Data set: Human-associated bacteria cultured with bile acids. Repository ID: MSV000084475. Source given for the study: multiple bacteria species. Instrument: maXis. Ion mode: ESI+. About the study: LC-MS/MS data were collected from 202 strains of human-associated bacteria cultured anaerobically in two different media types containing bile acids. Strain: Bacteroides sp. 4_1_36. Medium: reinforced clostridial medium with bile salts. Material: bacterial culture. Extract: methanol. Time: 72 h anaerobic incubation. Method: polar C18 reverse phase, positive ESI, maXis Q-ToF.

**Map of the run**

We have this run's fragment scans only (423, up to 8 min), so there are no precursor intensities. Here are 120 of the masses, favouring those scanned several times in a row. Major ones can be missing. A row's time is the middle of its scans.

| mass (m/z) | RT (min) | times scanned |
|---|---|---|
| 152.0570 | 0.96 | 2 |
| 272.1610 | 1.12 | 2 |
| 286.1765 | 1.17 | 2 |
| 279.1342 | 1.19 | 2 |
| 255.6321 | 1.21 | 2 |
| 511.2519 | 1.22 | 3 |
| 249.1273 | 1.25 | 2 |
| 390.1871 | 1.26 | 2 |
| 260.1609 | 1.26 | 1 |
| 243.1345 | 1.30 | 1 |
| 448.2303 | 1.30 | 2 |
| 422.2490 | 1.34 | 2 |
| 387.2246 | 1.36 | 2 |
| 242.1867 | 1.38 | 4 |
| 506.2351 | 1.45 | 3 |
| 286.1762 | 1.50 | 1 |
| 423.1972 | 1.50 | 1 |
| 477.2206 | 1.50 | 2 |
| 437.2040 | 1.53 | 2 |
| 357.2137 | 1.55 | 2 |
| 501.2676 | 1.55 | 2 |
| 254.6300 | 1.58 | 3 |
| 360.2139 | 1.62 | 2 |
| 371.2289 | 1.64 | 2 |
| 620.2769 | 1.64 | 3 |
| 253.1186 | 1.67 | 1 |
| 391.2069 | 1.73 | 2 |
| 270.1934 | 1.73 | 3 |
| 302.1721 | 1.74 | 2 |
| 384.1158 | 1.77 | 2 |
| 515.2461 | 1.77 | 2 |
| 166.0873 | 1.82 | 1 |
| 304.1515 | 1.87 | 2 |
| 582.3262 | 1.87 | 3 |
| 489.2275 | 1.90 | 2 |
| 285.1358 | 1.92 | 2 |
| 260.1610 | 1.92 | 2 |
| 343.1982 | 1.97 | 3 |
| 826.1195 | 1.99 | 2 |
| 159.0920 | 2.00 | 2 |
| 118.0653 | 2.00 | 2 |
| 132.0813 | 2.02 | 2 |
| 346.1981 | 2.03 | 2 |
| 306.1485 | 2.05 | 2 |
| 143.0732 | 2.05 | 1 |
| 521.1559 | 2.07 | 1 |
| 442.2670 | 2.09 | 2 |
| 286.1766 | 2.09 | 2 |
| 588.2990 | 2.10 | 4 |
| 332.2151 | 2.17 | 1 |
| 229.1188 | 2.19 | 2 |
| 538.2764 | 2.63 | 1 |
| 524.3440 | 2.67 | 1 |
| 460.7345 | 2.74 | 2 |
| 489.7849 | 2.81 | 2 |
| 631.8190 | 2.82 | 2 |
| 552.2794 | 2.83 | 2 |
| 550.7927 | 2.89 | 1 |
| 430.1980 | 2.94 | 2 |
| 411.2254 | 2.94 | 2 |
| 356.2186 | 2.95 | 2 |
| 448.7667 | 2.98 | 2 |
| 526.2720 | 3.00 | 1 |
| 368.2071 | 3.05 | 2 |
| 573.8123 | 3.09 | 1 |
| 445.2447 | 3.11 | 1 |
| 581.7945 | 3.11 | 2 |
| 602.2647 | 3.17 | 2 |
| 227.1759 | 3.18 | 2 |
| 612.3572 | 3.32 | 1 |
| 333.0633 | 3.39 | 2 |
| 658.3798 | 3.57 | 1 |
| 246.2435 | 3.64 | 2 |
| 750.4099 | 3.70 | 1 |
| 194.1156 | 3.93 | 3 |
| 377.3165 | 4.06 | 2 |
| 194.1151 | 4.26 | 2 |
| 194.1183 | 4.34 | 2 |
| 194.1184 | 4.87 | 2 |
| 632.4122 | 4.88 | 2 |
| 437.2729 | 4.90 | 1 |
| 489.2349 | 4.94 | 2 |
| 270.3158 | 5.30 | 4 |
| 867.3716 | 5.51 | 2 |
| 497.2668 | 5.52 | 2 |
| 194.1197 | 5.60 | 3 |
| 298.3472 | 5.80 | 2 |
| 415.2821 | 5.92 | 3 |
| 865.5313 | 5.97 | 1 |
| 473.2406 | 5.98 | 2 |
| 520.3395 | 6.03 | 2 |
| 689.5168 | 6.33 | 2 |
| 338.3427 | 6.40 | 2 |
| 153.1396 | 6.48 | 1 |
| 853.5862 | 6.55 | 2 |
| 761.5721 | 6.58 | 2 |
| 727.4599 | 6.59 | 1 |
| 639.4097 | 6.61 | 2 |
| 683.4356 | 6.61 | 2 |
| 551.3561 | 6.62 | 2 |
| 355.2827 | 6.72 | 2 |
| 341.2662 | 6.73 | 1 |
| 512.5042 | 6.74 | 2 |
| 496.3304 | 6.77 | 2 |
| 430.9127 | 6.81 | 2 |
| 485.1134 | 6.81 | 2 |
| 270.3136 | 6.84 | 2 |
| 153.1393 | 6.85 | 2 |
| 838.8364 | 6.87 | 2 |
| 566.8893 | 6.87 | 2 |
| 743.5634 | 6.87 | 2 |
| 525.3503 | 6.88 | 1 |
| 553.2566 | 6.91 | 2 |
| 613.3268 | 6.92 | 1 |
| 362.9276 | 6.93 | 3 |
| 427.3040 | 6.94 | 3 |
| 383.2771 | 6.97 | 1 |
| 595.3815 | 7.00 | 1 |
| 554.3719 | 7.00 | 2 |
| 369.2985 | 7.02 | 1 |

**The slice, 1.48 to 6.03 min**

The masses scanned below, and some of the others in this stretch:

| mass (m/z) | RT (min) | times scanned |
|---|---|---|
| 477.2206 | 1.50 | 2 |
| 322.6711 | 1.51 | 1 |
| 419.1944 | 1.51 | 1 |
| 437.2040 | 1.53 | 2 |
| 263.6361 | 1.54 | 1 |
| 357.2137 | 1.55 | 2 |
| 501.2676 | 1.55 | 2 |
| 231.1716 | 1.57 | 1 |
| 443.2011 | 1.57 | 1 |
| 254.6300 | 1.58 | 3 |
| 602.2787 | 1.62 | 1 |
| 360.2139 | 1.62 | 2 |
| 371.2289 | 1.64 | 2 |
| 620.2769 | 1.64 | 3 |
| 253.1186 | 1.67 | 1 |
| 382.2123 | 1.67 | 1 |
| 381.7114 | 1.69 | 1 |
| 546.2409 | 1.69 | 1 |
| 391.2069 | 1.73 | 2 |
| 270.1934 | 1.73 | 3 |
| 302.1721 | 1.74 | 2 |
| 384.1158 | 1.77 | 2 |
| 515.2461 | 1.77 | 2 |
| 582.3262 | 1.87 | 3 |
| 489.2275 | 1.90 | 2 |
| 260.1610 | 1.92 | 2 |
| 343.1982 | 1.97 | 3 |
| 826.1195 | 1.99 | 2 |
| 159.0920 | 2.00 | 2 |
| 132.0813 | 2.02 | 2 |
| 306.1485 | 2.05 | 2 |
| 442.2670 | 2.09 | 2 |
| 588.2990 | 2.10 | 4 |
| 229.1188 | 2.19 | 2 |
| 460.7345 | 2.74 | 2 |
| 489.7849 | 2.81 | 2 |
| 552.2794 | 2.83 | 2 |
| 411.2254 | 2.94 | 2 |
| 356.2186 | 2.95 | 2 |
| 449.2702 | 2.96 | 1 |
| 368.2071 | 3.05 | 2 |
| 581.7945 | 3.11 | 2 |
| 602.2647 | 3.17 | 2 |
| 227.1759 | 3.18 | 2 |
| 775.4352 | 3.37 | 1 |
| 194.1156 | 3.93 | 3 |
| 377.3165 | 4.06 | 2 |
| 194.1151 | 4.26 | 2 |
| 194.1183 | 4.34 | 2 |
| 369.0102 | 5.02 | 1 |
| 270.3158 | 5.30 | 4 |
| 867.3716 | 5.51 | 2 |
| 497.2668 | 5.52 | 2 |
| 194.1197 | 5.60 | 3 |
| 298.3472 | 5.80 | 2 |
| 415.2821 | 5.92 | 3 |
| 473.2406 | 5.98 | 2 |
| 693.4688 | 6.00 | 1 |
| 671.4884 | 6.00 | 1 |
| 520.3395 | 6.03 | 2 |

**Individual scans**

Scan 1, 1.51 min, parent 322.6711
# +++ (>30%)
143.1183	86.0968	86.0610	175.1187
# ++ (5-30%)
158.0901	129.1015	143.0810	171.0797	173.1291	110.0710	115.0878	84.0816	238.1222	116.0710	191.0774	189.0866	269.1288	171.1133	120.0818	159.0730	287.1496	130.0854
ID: By mass alone: 120.0818 C8H10N+, 116.0710 C5H10NO2+, 110.0710 C5H8N3+, 86.0968 C5H12N+, 86.0610 C4H8NO+, 84.0816 C5H10N+. Commonly read as 110.0710 (histidine immonium), 86.0968 (leucine or isoleucine immonium), 84.0816 (lysine or pipecolate immonium), though other structures fit.

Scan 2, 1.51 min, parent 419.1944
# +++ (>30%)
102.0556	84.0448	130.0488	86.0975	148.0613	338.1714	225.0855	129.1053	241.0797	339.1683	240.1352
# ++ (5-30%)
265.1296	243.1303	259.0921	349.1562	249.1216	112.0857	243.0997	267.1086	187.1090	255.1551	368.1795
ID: By mass alone: 102.0556 C4H8NO2+, 86.0975 C5H12N+, 84.0448 C4H6NO+. Commonly read as 86.0975 (leucine or isoleucine immonium), 84.0448 (glutamate or glutamine fragment), though other structures fit.

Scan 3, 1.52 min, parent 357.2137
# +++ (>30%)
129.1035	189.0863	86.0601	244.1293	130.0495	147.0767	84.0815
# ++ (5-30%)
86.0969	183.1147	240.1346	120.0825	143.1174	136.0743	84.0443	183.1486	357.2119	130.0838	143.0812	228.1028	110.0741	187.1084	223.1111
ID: The ion is C16H29N4O5+. This scan alone may not settle the call.
Peaks: m/z 84.0443 C4H6NO+ | m/z 84.0815 C5H10N+ | m/z 86.0601 C4H8NO+ | m/z 86.0969 C5H12N+ | m/z 130.0495 C5H8NO3+ | m/z 136.0743 C6H8N4+• | m/z 143.0812 C6H11N2O2+ | m/z 143.1174 C7H15N2O+ | m/z 147.0767 C5H11N2O3+ | m/z 183.1486 C10H19N2O+ | m/z 187.1084 C8H15N2O3+ | m/z 189.0863 C7H13N2O4+ | m/z 223.1111 C14H13N3+• | m/z 228.1028 C14H14NO2+ | m/z 240.1346 C11H18N3O3+ | m/z 244.1293 C10H18N3O4+ | m/z 357.2119 C16H29N4O5+ (precursor)

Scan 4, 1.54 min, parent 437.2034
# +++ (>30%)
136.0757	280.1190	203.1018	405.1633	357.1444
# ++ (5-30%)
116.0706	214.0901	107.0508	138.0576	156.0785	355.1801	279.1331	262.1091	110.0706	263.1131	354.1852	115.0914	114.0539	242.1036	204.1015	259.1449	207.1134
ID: Ion C20H29N4O7+, likely [M+H]+ of C20H28N4O7; structure open.
Peaks: m/z 110.0706 C5H8N3+ | m/z 116.0706 C5H10NO2+ | m/z 136.0757 C8H10NO+ | m/z 203.1018 C8H15N2O4+ | m/z 204.1015 C12H14NO2+ | m/z 207.1134 C11H15N2O2+ | m/z 242.1036 C11H16NO5+ | m/z 259.1449 C15H19N2O2+ | m/z 262.1091 C14H16NO4+ | m/z 279.1331 C14H19N2O4+ | m/z 280.1190 C14H18NO5+ | m/z 357.1444 C19H21N2O5+

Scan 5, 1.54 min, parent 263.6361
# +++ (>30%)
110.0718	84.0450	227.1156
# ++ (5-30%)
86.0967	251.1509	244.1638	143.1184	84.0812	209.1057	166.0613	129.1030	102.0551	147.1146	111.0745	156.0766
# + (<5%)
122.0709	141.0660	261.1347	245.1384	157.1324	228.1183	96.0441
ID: No confident match or formula.

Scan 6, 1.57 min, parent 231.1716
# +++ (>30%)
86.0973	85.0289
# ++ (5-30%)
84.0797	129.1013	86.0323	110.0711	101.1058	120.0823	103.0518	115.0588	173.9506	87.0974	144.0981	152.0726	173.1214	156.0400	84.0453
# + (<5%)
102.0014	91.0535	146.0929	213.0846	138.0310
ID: Tentatively ValylIsoleucine, CCC(C)C(NC(=O)C(N)C(C)C)C(=O)O or a related isomer (C11H22N2O3, [M+H]+). This scan alone may not settle the call.
Peaks: m/z 84.0453 C4H6NO+ | m/z 85.0289 C4H5O2+ | m/z 86.0973 C5H12N+ | m/z 91.0535 C7H7+

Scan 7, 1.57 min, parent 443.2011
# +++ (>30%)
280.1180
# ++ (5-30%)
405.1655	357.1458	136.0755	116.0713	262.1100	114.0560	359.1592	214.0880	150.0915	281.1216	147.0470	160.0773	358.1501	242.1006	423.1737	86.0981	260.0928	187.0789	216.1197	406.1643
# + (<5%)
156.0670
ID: Ion C20H31N2O9+, likely [M+H]+ of C20H30N2O9; structure open.
Peaks: m/z 114.0560 C5H8NO2+ | m/z 116.0713 C5H10NO2+ | m/z 136.0755 C8H10NO+ | m/z 150.0915 C9H12NO+ | m/z 262.1100 C17H14N2O+• | m/z 280.1180 C14H18NO5+ | m/z 357.1458 C19H21N2O5+ | m/z 359.1592 C19H23N2O5+
Candidates for C20H30N2O9 [M+H]+, with the chance of each: CC(C)C(NC(=O)C(Cc1ccc(O)cc1)NCC(=O)C(O)C(O)C(O)CO)C(=O)O (in silico): 6% | CC(C)C(NC(=O)C(Cc1ccc(O)cc1)NCC1(O)OC(CO)C(O)C1O)C(=O)O (in silico): 5% | none of these: 89%

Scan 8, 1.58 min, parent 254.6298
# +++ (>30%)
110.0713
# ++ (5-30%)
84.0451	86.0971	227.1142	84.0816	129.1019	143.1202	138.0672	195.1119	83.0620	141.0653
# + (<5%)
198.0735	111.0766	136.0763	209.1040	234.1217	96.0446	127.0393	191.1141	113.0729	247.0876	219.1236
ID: Unassigned.

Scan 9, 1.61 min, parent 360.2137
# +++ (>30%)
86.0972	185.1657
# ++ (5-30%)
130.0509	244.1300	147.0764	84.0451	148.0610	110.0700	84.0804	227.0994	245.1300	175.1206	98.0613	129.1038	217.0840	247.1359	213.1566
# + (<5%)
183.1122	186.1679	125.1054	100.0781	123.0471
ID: Tentatively Leu-Val-Glu, CC(C)CC(N)C(=O)NC(C(=O)NC(CCC(=O)O)C(=O)O)C(C)C or a related isomer (C16H29N3O6, [M+H]+).
Peaks: m/z 84.0451 C4H6NO+ | m/z 84.0804 C5H10N+ | m/z 86.0972 C5H12N+ | m/z 130.0509 C5H8NO3+ | m/z 147.0764 C5H11N2O3+ | m/z 148.0610 C5H10NO4+ | m/z 183.1122 C9H15N2O2+ | m/z 185.1657 C10H21N2O+ | m/z 244.1300 C10H18N3O4+ | m/z 245.1300 C14H17N2O2+
Candidates for C16H29N3O6 [M+H]+, with the chance of each: Leu-Val-Glu, CC(C)CC(N)C(=O)NC(C(=O)NC(CCC(=O)O)C(=O)O)C(C)C: 29% | Ile-Val-Glu, CCC(C)C(N)C(=O)NC(C(=O)NC(CCC(=O)O)C(=O)O)C(C)C: 13% | none of these: 58%

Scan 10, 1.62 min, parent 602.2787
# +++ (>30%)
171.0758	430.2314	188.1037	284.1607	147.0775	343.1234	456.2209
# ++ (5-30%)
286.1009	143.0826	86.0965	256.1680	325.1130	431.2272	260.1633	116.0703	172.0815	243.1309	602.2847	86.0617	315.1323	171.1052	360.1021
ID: Ion C24H40N7O11+, likely [M+H]+ of C24H39N7O11; structure open. Likely class: Carboxylic acids and derivatives. This scan alone may not settle the call.
Peaks: m/z 86.0965 C5H12N+ | m/z 116.0703 C5H10NO2+ | m/z 143.0826 C6H11N2O2+ | m/z 147.0775 C5H11N2O3+ | m/z 171.0758 C7H11N2O3+ | m/z 171.1052 C12H13N+• | m/z 188.1037 C7H14N3O3+ | m/z 243.1309 C6H19N4O6+ | m/z 456.2209 C18H30N7O7+ | m/z 602.2847 C24H40N7O11+ (precursor)

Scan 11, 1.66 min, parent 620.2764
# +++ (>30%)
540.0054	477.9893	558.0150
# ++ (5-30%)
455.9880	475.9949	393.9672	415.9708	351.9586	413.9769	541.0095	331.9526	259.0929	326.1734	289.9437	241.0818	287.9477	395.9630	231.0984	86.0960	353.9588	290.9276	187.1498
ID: The ion is C25H42N5O13+. This scan alone may not settle the call. Some main peaks are unassigned, so the spectrum may be mixed.

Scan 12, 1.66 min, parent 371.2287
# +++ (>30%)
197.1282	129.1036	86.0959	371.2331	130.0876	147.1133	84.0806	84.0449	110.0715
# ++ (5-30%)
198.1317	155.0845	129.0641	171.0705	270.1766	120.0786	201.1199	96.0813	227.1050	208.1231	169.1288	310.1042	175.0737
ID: By mass alone: 96.0813 C6H10N+, 86.0959 C5H12N+, 84.0806 C5H10N+, 84.0449 C4H6NO+. Commonly read as 86.0959 (leucine or isoleucine immonium), 84.0806 (lysine or pipecolate immonium), 84.0449 (glutamate or glutamine fragment), though other structures fit.

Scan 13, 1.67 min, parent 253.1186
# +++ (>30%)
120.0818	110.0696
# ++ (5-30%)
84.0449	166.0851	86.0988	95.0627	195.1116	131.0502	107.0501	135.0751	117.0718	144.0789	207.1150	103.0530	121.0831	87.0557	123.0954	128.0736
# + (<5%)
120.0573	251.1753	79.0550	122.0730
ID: Ion C12H17N2O4+, likely [M+H]+ of C12H16N2O4; structure open. Likely class: Carboxylic acids and derivatives.
Peaks: m/z 79.0550 C6H7+ | m/z 84.0449 C4H6NO+ | m/z 87.0557 C3H7N2O+ | m/z 107.0501 C7H7O+ | m/z 120.0818 C8H10N+ | m/z 131.0502 C9H7O+

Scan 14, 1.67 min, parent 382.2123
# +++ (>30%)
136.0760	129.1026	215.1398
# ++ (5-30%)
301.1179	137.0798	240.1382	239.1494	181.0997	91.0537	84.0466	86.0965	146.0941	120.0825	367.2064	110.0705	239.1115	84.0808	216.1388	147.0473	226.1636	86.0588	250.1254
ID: By mass alone: 136.0760 C8H10NO+, 129.1026 C6H13N2O+, 110.0705 C5H8N3+, 91.0537 C7H7+, 86.0965 C5H12N+, 84.0808 C5H10N+. Commonly read as 136.0760 (tyrosine immonium), though other structures fit.

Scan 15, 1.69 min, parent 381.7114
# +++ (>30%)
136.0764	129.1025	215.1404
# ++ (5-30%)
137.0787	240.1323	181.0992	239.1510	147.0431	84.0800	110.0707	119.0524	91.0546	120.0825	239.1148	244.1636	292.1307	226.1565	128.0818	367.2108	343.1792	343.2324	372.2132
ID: By mass alone: 136.0764 C8H10NO+, 128.0818 C5H10N3O+, 110.0707 C5H8N3+, 91.0546 C7H7+, 84.0800 C5H10N+. Commonly read as 136.0764 (tyrosine immonium), though other structures fit.

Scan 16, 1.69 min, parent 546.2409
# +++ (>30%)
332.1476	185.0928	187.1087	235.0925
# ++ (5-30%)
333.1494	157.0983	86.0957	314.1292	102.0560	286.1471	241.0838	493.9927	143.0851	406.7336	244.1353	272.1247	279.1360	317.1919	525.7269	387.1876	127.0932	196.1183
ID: Tentative composition C22H36N5O11+.
Peaks: m/z 86.0957 C5H12N+ | m/z 102.0560 C4H8NO2+ | m/z 143.0851 C11H11+ | m/z 157.0983 C7H13N2O2+ | m/z 185.0928 C8H13N2O3+ | m/z 187.1087 C8H15N2O3+ | m/z 235.0925 C8H15N2O6+ | m/z 241.0838 C13H11N3O2+• | m/z 272.1247 C11H18N3O5+ | m/z 314.1292 C8H20N5O8+

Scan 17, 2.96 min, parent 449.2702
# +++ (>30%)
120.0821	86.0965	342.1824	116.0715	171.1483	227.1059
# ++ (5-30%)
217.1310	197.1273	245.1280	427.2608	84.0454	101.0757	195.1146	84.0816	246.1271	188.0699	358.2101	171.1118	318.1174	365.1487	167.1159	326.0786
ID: By mass alone: 116.0715 C5H10NO2+, 86.0965 C5H12N+, 84.0816 C5H10N+, 84.0454 C4H6NO+. Commonly read as 86.0965 (leucine or isoleucine immonium), 84.0816 (lysine or pipecolate immonium), 84.0454 (glutamate or glutamine fragment), though other structures fit.

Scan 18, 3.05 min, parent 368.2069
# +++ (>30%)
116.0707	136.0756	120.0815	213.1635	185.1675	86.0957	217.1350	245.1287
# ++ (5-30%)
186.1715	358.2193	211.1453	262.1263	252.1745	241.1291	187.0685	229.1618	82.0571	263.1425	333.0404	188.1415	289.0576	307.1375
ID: By mass alone: 120.0815 C8H10N+, 116.0707 C5H10NO2+, 86.0957 C5H12N+. Commonly read as 120.0815 (phenylalanine immonium), 86.0957 (leucine or isoleucine immonium), though other structures fit.

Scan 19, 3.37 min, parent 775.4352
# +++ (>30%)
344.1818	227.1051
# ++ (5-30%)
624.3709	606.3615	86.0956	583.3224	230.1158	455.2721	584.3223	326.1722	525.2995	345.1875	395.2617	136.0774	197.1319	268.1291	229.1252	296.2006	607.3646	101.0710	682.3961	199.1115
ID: Tentative composition C40H60N6NaO8+. Another ion of the same compound would help confirm this.
Peaks: m/z 86.0956 C5H12N+ | m/z 101.0710 C4H9N2O+ | m/z 197.1319 C15H17+ | m/z 199.1115 C14H15O+ | m/z 230.1158 C12H17NNaO2+ | m/z 268.1291 C12H18N3O4+ | m/z 606.3615 C32H49N5NaO5+

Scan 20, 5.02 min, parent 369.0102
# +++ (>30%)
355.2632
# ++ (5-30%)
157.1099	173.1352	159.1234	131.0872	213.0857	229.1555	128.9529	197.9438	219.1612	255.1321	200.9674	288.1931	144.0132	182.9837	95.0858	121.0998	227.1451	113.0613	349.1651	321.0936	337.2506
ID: By mass alone: 159.1234 C6H15N4O+, 95.0858 C7H11+.

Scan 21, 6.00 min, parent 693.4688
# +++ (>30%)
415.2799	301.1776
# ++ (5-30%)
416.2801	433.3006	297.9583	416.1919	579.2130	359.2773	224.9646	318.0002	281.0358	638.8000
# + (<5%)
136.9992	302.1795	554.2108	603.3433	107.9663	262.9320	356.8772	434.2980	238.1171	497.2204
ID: Tentative composition C41H66NaO7+. Another ion of the same compound would help confirm this.
Peaks: m/z 301.1776 C17H26NaO3+ | m/z 415.2799 C24H40NaO4+

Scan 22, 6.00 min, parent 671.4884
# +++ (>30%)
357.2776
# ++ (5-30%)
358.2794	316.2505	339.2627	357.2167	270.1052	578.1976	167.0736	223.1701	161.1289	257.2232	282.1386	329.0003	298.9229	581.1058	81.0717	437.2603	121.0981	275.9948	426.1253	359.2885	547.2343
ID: Tentative composition C41H67O7+. This scan alone may not settle the call. Some main peaks are unassigned, so the spectrum may be mixed.

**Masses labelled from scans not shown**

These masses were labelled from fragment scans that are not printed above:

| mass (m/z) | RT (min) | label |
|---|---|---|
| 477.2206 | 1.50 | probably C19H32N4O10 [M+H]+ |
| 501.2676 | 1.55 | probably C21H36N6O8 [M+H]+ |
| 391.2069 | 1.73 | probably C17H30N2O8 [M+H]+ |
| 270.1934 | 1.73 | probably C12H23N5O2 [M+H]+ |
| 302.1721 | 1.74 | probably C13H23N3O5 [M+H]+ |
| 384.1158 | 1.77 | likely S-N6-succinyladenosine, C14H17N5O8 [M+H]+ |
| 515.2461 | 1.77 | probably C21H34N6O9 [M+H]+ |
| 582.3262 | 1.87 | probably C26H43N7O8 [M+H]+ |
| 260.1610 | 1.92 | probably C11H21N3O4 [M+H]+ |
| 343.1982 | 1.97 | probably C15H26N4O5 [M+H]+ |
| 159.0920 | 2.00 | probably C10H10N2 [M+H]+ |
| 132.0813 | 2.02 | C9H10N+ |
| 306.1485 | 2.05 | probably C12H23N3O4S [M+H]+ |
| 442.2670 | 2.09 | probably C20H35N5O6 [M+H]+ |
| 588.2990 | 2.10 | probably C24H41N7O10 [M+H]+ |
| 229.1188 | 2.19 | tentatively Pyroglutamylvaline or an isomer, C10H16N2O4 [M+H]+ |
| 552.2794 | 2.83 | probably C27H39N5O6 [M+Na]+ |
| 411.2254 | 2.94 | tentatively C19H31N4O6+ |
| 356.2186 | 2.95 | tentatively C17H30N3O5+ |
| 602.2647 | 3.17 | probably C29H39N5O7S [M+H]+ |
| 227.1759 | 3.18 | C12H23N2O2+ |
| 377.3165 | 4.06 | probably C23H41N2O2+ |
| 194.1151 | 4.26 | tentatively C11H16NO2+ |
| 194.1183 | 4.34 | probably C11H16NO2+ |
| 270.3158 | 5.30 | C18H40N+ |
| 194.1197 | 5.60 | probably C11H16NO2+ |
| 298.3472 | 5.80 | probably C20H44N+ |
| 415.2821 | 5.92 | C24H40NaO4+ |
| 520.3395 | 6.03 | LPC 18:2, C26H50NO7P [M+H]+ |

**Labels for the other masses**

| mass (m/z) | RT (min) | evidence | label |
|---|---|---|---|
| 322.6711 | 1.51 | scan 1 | unlabelled |
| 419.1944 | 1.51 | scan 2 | unlabelled |
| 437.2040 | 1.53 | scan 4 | probably C20H28N4O7 [M+H]+ |
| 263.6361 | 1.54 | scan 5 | unlabelled |
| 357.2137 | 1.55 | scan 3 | probably C16H29N4O5+ |
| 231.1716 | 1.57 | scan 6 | tentatively ValylIsoleucine or an isomer, C11H22N2O3 [M+H]+ |
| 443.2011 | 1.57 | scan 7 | probably C20H30N2O9 [M+H]+ |
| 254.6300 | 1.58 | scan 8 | unlabelled |
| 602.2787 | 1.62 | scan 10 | probably C24H39N7O11 [M+H]+ |
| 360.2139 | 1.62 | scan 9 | tentatively Leu-Val-Glu or an isomer, C16H29N3O6 [M+H]+ |
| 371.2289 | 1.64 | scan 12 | unlabelled |
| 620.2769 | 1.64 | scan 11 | probably C25H42N5O13+ (the spectrum may be mixed) |
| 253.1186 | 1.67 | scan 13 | probably C12H16N2O4 [M+H]+ |
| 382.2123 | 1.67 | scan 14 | unlabelled |
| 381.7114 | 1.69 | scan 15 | unlabelled |
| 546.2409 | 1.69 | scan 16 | tentatively C22H36N5O11+ |
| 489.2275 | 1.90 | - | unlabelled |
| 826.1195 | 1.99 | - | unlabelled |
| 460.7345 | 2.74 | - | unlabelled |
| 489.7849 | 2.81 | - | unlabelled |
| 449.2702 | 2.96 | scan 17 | unlabelled |
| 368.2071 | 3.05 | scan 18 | unlabelled |
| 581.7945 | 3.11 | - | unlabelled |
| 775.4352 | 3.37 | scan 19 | tentatively C40H60N6NaO8+ |
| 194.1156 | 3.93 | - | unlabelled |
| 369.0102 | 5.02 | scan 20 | unlabelled |
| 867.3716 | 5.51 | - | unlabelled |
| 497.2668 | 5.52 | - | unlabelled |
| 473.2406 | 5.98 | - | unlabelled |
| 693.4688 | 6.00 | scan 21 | tentatively C41H66NaO7+ |
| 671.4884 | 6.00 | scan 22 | tentatively C41H67O7+ (the spectrum may be mixed) |